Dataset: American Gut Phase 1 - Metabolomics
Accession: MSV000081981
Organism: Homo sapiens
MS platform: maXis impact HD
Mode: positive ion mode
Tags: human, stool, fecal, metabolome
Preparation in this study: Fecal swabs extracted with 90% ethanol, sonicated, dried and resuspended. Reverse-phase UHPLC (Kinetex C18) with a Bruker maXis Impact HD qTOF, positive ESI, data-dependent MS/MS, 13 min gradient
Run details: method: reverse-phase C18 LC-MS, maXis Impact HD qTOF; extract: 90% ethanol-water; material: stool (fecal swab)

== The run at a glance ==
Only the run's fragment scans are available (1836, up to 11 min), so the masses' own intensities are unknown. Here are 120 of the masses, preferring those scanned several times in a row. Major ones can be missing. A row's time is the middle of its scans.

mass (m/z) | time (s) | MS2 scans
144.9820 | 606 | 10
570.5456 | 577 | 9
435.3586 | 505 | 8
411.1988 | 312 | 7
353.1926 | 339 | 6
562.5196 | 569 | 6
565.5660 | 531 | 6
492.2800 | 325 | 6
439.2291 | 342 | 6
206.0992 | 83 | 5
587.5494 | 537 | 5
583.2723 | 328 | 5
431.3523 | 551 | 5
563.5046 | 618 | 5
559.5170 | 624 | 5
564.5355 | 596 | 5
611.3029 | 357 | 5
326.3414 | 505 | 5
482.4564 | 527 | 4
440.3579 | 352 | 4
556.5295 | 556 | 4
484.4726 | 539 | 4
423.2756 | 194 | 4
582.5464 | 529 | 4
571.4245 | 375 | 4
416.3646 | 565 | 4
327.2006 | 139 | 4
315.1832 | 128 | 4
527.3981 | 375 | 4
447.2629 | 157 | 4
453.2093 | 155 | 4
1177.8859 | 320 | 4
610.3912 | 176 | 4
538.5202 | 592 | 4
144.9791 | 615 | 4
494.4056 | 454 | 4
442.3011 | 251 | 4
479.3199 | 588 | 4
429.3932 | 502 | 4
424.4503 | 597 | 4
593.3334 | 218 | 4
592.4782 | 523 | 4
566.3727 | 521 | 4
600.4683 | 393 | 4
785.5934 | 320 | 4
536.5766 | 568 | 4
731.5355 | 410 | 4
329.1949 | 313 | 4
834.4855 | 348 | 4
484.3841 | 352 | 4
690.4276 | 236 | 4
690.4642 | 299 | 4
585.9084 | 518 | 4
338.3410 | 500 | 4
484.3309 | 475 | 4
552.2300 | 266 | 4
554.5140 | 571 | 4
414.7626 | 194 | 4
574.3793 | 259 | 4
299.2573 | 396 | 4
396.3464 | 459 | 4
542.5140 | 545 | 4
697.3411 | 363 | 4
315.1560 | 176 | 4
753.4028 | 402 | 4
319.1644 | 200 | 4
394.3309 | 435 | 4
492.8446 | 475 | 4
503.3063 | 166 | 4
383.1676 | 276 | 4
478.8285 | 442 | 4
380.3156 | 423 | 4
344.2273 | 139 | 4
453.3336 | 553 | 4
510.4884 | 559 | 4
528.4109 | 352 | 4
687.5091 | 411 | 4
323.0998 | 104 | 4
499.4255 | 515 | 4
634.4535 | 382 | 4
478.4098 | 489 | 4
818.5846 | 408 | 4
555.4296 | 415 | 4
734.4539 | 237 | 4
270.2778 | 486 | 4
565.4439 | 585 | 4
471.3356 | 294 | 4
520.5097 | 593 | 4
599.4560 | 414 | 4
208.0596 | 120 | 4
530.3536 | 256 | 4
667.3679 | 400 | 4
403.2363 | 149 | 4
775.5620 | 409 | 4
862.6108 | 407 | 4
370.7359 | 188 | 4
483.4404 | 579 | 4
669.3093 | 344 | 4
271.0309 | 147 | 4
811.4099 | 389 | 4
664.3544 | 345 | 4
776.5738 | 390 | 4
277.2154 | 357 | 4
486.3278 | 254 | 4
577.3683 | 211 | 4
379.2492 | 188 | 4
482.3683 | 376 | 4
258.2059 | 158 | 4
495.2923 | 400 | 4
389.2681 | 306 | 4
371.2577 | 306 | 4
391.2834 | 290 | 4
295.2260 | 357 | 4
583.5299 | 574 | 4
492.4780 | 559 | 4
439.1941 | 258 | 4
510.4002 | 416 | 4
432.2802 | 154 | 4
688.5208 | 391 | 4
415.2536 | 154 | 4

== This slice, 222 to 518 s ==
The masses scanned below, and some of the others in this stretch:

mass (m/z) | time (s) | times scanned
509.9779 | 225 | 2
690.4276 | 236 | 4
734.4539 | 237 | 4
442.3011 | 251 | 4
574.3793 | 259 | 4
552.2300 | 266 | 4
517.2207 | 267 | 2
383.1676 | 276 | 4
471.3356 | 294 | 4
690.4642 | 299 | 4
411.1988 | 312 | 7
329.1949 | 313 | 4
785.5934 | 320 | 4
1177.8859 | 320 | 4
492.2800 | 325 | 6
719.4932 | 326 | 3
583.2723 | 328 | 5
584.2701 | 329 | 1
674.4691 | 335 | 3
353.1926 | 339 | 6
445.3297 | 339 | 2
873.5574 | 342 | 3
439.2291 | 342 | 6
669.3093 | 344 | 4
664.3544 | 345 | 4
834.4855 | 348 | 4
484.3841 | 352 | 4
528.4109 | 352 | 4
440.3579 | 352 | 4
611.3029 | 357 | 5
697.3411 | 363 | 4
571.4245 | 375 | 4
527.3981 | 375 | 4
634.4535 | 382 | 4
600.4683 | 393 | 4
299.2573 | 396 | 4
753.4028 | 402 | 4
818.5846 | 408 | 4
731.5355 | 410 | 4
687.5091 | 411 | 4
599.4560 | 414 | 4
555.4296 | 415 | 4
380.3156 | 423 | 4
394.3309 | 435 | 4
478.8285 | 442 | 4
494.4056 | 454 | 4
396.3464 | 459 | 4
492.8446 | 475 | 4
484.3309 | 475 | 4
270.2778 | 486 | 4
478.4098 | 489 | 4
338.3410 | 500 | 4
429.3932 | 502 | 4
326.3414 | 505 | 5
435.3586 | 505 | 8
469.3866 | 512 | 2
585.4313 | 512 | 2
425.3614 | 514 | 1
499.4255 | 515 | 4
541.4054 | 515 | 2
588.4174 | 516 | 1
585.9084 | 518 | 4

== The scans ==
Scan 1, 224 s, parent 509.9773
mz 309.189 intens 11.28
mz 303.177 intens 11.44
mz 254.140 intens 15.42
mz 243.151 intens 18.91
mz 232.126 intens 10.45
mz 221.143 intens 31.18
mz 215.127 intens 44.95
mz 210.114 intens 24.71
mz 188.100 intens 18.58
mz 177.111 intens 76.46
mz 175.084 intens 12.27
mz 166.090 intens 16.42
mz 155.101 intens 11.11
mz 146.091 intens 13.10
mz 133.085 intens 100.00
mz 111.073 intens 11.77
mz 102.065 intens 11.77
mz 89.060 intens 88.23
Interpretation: Fragments with one fitting formula: 102.065 C3H8N3O+, 89.060 C4H9O2+.

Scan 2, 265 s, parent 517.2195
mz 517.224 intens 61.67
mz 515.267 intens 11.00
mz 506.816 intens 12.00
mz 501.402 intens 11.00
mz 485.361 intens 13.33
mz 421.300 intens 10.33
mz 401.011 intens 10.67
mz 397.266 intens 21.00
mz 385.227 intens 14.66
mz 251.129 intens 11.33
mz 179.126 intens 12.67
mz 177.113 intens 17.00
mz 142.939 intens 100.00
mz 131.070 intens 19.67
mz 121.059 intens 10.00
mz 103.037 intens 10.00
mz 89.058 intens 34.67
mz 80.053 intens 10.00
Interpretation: Fragments with one fitting formula: 131.070 C6H11O3+, 89.058 C4H9O2+.

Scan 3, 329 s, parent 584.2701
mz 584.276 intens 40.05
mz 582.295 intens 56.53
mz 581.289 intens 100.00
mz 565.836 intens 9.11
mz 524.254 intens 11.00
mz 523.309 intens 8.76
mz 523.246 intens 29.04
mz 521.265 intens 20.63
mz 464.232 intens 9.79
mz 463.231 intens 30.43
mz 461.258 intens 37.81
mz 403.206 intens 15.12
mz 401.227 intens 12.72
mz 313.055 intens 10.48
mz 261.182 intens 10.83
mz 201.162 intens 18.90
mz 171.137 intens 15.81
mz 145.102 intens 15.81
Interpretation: Best ion formula, uncertain: C27H44NaO12+. What was isolated is the M+1 isotope of that ion.

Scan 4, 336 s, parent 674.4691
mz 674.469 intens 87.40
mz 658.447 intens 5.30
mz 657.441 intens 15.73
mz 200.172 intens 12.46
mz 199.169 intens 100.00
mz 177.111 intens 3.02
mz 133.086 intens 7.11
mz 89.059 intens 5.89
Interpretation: Likely CCCCCCCCCC(=O)OCCOCCOCCOCCOCCOCCOCCOCCOCCOCCOCCO (C32H64O13, [M+NH4]+). Likely class: Fatty Acyls.
Peaks:
m/z 89.059 C4H9O2+ (*CCOCCO)
m/z 133.086 C6H13O3+ (*CCOCCOCCO)
m/z 199.169 C12H23O2+ (*CCOC(=O)CCCCCCCCC)
m/z 657.441 C32H65O13+ (NH3 lost)
m/z 674.469 C32H68NO13+ (precursor)
Ranked candidates for C32H64O13 [M+NH4]+:
CCCCCCCCCC(=O)OCCOCCOCCOCCOCCOCCOCCOCCOCCOCCOCCO (0.76)
other (0.24)

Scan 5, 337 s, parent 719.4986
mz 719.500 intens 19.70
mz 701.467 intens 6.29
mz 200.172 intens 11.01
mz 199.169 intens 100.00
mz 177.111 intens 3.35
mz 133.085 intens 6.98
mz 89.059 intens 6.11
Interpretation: Tentatively CCCCCCCCCC(=O)OCCOCCOCCOCCOCCOCCOCCOCCOCCOCCOCCOCCO (C34H68O14, [M+NH4]+). Likely class: Fatty Acyls. What was isolated is the M+1 isotope of that ion.

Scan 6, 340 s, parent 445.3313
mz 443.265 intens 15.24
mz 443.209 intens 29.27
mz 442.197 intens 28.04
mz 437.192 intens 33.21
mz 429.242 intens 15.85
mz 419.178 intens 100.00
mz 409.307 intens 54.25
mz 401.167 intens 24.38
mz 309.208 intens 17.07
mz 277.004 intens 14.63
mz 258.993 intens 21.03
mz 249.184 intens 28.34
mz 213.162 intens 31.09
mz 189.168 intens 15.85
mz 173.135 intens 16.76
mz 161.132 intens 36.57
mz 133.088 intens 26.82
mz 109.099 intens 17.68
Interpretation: Best ion formula, uncertain: C28H45O4+. Some main peaks are unassigned, so the spectrum may be mixed.

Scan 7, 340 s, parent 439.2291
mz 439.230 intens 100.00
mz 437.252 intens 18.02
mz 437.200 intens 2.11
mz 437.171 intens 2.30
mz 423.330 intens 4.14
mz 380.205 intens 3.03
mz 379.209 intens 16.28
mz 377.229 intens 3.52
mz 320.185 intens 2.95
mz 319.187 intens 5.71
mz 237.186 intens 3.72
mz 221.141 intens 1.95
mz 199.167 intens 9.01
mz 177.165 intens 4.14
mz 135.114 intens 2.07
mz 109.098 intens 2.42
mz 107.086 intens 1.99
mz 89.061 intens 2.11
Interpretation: Best ion formula, uncertain: C21H36NaO8+. A better scan would help confirm this.

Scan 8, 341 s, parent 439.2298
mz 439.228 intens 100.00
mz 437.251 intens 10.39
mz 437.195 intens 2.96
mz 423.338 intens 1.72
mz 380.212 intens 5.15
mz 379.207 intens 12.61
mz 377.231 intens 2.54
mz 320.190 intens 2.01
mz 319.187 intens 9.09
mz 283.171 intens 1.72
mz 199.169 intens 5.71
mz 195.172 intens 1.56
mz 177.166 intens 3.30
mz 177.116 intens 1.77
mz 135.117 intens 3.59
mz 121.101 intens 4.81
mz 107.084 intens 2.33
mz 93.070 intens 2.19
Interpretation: Best ion formula, uncertain: C21H36NaO8+. A better scan would help confirm this.
Peaks:
m/z 93.070 C7H9+
m/z 121.101 C9H13+
m/z 135.117 C10H15+
m/z 195.172 C11H24NaO+
m/z 199.169 C12H23O2+
m/z 379.207 C19H32NaO6+ (C2H4O2 lost)
m/z 439.228 C21H36NaO8+ (precursor)

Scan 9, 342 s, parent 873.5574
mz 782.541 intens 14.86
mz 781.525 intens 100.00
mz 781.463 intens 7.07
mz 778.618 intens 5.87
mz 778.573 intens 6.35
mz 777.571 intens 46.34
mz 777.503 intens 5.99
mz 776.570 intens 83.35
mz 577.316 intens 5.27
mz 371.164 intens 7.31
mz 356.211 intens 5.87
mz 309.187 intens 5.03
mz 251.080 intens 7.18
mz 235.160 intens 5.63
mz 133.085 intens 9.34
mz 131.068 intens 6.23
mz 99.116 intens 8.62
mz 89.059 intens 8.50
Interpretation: Fragments with one fitting formula: 99.116 C7H15+, 89.059 C4H9O2+.

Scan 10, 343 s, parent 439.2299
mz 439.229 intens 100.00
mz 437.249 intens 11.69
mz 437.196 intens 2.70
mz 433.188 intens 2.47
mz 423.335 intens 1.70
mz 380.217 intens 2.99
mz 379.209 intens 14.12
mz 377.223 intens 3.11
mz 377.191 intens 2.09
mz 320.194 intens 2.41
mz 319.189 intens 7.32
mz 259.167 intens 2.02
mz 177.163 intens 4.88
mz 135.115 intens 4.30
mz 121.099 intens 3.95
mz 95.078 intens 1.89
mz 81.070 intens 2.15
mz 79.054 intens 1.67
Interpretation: Best ion formula, uncertain: C21H36NaO8+.
Peaks:
m/z 79.054 C6H7+
m/z 81.070 C6H9+
m/z 177.163 C13H21+
m/z 259.167 C15H24NaO2+
m/z 319.189 C19H27O4+
m/z 377.191 C19H30NaO6+ (C2H6O2 lost)
m/z 439.229 C21H36NaO8+ (precursor)

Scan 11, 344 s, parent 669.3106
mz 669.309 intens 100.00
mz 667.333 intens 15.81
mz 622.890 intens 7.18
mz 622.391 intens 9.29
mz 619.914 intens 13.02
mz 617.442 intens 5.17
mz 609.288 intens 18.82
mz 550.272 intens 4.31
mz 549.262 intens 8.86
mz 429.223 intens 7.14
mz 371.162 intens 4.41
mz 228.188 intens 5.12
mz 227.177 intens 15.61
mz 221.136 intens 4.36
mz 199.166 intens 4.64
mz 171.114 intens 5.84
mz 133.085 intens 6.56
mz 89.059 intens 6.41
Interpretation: Best ion formula, uncertain: C31H50NaO14+. A better scan would help confirm this.
Peaks:
m/z 89.059 C4H9O2+
m/z 133.085 C6H13O3+
m/z 221.136 C10H21O5+
m/z 228.188 C17H24+•
m/z 429.223 C23H34NaO6+
m/z 549.262 C27H42NaO10+
m/z 669.309 C31H50NaO14+ (precursor)

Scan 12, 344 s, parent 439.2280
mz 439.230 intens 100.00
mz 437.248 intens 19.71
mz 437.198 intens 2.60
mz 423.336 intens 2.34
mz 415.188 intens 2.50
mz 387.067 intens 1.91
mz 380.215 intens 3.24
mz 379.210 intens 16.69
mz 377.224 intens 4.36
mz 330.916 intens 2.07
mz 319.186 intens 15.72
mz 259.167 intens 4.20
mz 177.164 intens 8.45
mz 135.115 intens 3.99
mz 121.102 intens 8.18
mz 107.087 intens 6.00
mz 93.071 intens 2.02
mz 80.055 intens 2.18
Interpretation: Best ion formula, uncertain: C21H36NaO8+. A better scan would help confirm this.
Peaks:
m/z 121.102 C9H13+
m/z 135.115 C10H15+
m/z 177.164 C13H21+
m/z 259.167 C15H24NaO2+
m/z 319.186 C17H28NaO4+
m/z 439.230 C21H36NaO8+ (precursor)

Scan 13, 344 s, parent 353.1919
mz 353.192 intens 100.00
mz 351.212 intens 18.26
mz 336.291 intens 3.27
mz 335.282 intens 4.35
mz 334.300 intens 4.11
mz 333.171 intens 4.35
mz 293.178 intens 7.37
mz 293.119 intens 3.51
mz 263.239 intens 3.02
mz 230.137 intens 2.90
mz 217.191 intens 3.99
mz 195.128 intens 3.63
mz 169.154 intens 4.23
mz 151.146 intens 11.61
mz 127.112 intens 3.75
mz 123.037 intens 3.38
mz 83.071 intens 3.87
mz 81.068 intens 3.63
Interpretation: Best ion formula, uncertain: C17H30NaO6+. A better scan would help confirm this.

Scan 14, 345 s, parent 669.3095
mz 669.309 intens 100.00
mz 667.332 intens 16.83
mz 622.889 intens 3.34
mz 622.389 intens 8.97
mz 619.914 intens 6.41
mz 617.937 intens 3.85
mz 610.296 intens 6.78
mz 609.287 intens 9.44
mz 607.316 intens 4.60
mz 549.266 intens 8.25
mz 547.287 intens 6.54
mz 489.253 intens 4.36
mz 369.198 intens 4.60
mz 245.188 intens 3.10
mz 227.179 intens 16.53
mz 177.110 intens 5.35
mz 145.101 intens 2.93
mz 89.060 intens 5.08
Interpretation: Best ion formula, uncertain: C31H50NaO14+. A better scan would help confirm this.
Peaks:
m/z 89.060 C4H9O2+
m/z 145.101 C11H13+
m/z 227.179 C17H23+
m/z 489.253 C20H41O13+
m/z 609.287 C29H46NaO12+ (C2H4O2 lost)
m/z 669.309 C31H50NaO14+ (precursor)

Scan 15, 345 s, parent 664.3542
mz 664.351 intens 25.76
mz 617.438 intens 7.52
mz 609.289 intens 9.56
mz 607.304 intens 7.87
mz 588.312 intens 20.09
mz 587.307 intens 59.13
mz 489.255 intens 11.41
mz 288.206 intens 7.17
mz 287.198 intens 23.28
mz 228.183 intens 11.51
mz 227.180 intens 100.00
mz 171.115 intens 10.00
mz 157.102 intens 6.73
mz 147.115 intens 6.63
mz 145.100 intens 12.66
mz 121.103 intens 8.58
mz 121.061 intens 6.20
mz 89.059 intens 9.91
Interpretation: Best ion formula, uncertain: C31H54NO14+. This ion alone may not settle the call.
Peaks:
m/z 89.059 C4H9O2+
m/z 145.100 C11H13+
m/z 171.115 C13H15+
m/z 227.180 C17H23+
m/z 287.198 C19H27O2+
m/z 587.307 C29H47O12+ (C2H7NO2 lost)
m/z 664.351 C31H54NO14+ (precursor)

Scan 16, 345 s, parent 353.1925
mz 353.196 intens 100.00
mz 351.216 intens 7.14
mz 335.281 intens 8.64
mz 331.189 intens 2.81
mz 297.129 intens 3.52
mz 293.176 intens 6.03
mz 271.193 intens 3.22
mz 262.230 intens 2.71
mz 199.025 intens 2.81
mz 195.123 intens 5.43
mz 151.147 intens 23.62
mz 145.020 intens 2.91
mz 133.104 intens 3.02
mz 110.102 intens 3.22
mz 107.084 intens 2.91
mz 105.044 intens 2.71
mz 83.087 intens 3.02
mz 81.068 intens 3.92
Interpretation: Mass differences fit C4H8 to 297.129. Fragments with one fitting formula: 151.147 C11H19+.

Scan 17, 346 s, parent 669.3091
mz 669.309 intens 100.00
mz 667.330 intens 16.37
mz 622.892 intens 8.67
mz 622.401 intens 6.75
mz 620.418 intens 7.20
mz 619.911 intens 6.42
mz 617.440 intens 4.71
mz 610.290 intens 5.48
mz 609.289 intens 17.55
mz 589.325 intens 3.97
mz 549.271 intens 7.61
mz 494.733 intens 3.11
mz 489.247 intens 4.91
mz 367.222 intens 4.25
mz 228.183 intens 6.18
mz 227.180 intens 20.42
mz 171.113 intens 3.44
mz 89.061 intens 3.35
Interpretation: Best ion formula, uncertain: C31H50NaO14+. A better scan would help confirm this.

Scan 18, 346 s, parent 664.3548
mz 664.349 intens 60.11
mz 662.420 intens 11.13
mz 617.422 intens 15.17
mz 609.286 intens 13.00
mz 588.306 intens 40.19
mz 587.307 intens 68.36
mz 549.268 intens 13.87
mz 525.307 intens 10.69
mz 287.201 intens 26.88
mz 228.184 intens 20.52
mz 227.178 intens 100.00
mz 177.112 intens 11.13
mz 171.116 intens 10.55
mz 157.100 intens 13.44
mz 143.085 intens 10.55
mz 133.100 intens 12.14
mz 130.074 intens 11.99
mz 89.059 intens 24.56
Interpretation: Best ion formula, uncertain: C31H54NO14+. This ion alone may not settle the call.
Peaks:
m/z 89.059 C4H9O2+
m/z 133.100 C10H13+
m/z 143.085 C11H11+
m/z 157.100 C12H13+
m/z 171.116 C13H15+
m/z 227.178 C17H23+
m/z 287.201 C19H27O2+
m/z 549.268 C29H41O10+
m/z 587.307 C29H47O12+ (C2H7NO2 lost)
m/z 664.349 C31H54NO14+ (precursor)

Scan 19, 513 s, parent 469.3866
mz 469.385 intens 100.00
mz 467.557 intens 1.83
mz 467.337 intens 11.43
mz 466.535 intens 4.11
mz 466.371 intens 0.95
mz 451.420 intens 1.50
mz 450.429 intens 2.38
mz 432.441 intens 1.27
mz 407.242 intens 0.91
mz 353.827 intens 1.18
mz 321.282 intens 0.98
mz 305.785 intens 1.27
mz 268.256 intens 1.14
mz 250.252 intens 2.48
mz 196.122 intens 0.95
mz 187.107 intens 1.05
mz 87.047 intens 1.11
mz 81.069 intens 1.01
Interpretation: Ion formula C26H54NaO5+; adduct and structure open. This ion alone may not settle the call.

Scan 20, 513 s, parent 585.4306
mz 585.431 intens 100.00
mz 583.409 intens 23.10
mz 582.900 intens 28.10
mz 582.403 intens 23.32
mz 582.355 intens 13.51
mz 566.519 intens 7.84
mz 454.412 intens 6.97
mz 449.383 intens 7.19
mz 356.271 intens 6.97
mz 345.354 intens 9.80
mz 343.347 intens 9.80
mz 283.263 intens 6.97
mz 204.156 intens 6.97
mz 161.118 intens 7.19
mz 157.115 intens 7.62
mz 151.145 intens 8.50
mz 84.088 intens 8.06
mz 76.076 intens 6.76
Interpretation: Best ion formula, uncertain: C31H62NaO8+. A better scan would help confirm this.

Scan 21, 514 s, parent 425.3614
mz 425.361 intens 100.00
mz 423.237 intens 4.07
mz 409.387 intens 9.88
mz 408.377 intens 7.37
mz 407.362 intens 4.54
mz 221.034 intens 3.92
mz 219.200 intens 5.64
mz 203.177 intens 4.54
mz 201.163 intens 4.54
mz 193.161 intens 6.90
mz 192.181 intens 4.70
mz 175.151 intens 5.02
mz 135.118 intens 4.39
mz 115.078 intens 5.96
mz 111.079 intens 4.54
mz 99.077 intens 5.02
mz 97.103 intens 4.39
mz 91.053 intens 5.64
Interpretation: Best ion formula, uncertain: C26H49O4+. A better scan would help confirm this.

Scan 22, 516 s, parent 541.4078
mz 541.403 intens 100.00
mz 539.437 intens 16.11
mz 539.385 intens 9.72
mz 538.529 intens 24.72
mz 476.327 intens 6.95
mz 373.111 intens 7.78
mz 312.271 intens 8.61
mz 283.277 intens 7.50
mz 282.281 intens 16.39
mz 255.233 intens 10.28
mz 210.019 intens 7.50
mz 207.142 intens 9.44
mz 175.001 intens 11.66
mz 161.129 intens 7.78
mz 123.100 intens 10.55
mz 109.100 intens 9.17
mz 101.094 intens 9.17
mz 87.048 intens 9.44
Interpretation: Best ion formula, uncertain: C29H58NaO7+. This ion alone may not settle the call.

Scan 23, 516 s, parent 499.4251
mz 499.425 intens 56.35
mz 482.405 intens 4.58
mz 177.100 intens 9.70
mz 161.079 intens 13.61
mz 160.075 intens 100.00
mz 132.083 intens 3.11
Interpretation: Likely N-behenoyl-5-hydroxytryptamide, CCCCCCCCCCCCCCCCCCCCCC(=O)NCCc1c[nH]c2ccc(O)cc12 or a close isomer (C32H54N2O2, [M+H]+). Likely class: Indoles and derivatives. A better scan would help confirm this.
Peaks:
m/z 160.075 C10H10NO+
m/z 499.425 C32H55N2O2+ (precursor)
Ranked candidates for C32H54N2O2 [M+H]+:
N-behenoyl-5-hydroxytryptamide, CCCCCCCCCCCCCCCCCCCCCC(=O)NCCc1c[nH]c2ccc(O)cc12 (0.38)
CCCCCCCCCCCCCCCCCCCCCC(=O)NCCc1c[nH]c2cccc(O)c12 (in silico) (0.03)
other (0.59)

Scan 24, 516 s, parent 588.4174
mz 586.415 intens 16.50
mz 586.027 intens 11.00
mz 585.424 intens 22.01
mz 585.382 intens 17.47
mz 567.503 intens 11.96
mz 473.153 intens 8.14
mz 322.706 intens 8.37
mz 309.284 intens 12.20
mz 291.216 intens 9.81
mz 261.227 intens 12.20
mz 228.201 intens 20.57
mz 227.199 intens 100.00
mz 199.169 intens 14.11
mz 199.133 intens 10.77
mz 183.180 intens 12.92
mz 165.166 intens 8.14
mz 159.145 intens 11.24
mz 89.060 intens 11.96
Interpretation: Fragments with one fitting formula: 89.060 C4H9O2+.

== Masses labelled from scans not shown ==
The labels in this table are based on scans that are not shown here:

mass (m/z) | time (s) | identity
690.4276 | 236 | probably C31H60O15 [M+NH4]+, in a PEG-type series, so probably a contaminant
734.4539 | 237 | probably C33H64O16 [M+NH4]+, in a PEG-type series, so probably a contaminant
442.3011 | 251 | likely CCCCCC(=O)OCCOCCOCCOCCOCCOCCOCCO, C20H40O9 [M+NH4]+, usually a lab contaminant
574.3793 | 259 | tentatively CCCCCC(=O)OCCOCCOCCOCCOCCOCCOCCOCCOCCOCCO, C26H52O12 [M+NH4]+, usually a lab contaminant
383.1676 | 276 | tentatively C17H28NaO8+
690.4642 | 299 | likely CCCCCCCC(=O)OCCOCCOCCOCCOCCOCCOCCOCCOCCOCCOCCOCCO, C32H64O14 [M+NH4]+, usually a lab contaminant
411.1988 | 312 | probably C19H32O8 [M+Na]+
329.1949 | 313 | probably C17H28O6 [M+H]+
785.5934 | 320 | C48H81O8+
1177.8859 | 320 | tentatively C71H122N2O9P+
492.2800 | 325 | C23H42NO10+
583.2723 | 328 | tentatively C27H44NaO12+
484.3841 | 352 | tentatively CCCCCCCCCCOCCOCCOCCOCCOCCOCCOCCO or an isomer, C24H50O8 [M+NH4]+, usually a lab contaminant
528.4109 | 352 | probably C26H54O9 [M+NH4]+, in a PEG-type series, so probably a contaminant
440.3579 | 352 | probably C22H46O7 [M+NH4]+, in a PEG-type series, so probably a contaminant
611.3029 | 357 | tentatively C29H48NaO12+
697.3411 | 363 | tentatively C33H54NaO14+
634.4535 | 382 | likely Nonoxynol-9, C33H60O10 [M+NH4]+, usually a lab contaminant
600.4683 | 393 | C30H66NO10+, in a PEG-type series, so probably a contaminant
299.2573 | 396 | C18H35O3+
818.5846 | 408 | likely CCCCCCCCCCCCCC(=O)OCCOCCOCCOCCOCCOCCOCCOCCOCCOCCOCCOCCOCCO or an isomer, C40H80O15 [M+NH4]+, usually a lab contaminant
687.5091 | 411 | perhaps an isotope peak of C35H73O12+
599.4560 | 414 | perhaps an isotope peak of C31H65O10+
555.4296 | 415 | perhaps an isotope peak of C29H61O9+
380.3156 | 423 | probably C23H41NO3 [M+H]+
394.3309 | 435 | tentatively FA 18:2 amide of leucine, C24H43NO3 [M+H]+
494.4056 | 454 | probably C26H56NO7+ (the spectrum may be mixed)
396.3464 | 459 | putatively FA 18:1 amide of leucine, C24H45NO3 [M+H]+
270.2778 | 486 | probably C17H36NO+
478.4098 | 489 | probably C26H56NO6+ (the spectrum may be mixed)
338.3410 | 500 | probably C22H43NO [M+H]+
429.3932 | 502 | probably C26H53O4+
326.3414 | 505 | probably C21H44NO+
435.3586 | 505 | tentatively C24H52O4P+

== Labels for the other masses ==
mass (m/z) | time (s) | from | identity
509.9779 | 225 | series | probably a PEG-type polymer or detergent, one of a series with steps of C2H4O
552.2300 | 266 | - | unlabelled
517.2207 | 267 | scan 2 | unlabelled
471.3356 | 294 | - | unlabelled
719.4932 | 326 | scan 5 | perhaps an isotope peak of C34H72NO14+
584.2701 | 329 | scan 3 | perhaps an isotope peak of C27H44NaO12+
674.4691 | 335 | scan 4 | likely CCCCCCCCCC(=O)OCCOCCOCCOCCOCCOCCOCCOCCOCCOCCOCCO, C32H64O13 [M+NH4]+, usually a lab contaminant
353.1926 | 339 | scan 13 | tentatively C17H30NaO6+
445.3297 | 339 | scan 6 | tentatively C28H45O4+ (the spectrum may be mixed)
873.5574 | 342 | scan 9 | unlabelled
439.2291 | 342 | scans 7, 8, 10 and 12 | tentatively C21H36NaO8+
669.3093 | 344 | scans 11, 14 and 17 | tentatively C31H50NaO14+
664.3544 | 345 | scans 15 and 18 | tentatively C31H54NO14+
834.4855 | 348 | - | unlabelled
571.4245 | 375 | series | probably a PEG-type polymer or detergent, one of a series with steps of C2H4O
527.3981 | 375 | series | probably a PEG-type polymer or detergent, one of a series with steps of C2H4O
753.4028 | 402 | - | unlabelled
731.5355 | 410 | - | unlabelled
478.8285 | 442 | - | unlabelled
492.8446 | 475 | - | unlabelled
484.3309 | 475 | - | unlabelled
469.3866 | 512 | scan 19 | probably C26H54NaO5+
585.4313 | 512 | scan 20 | tentatively C31H62NaO8+
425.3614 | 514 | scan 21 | tentatively C26H49O4+
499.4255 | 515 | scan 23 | likely N-behenoyl-5-hydroxytryptamide or an isomer, C32H54N2O2 [M+H]+
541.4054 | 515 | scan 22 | tentatively C29H58NaO7+
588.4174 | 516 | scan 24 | unlabelled
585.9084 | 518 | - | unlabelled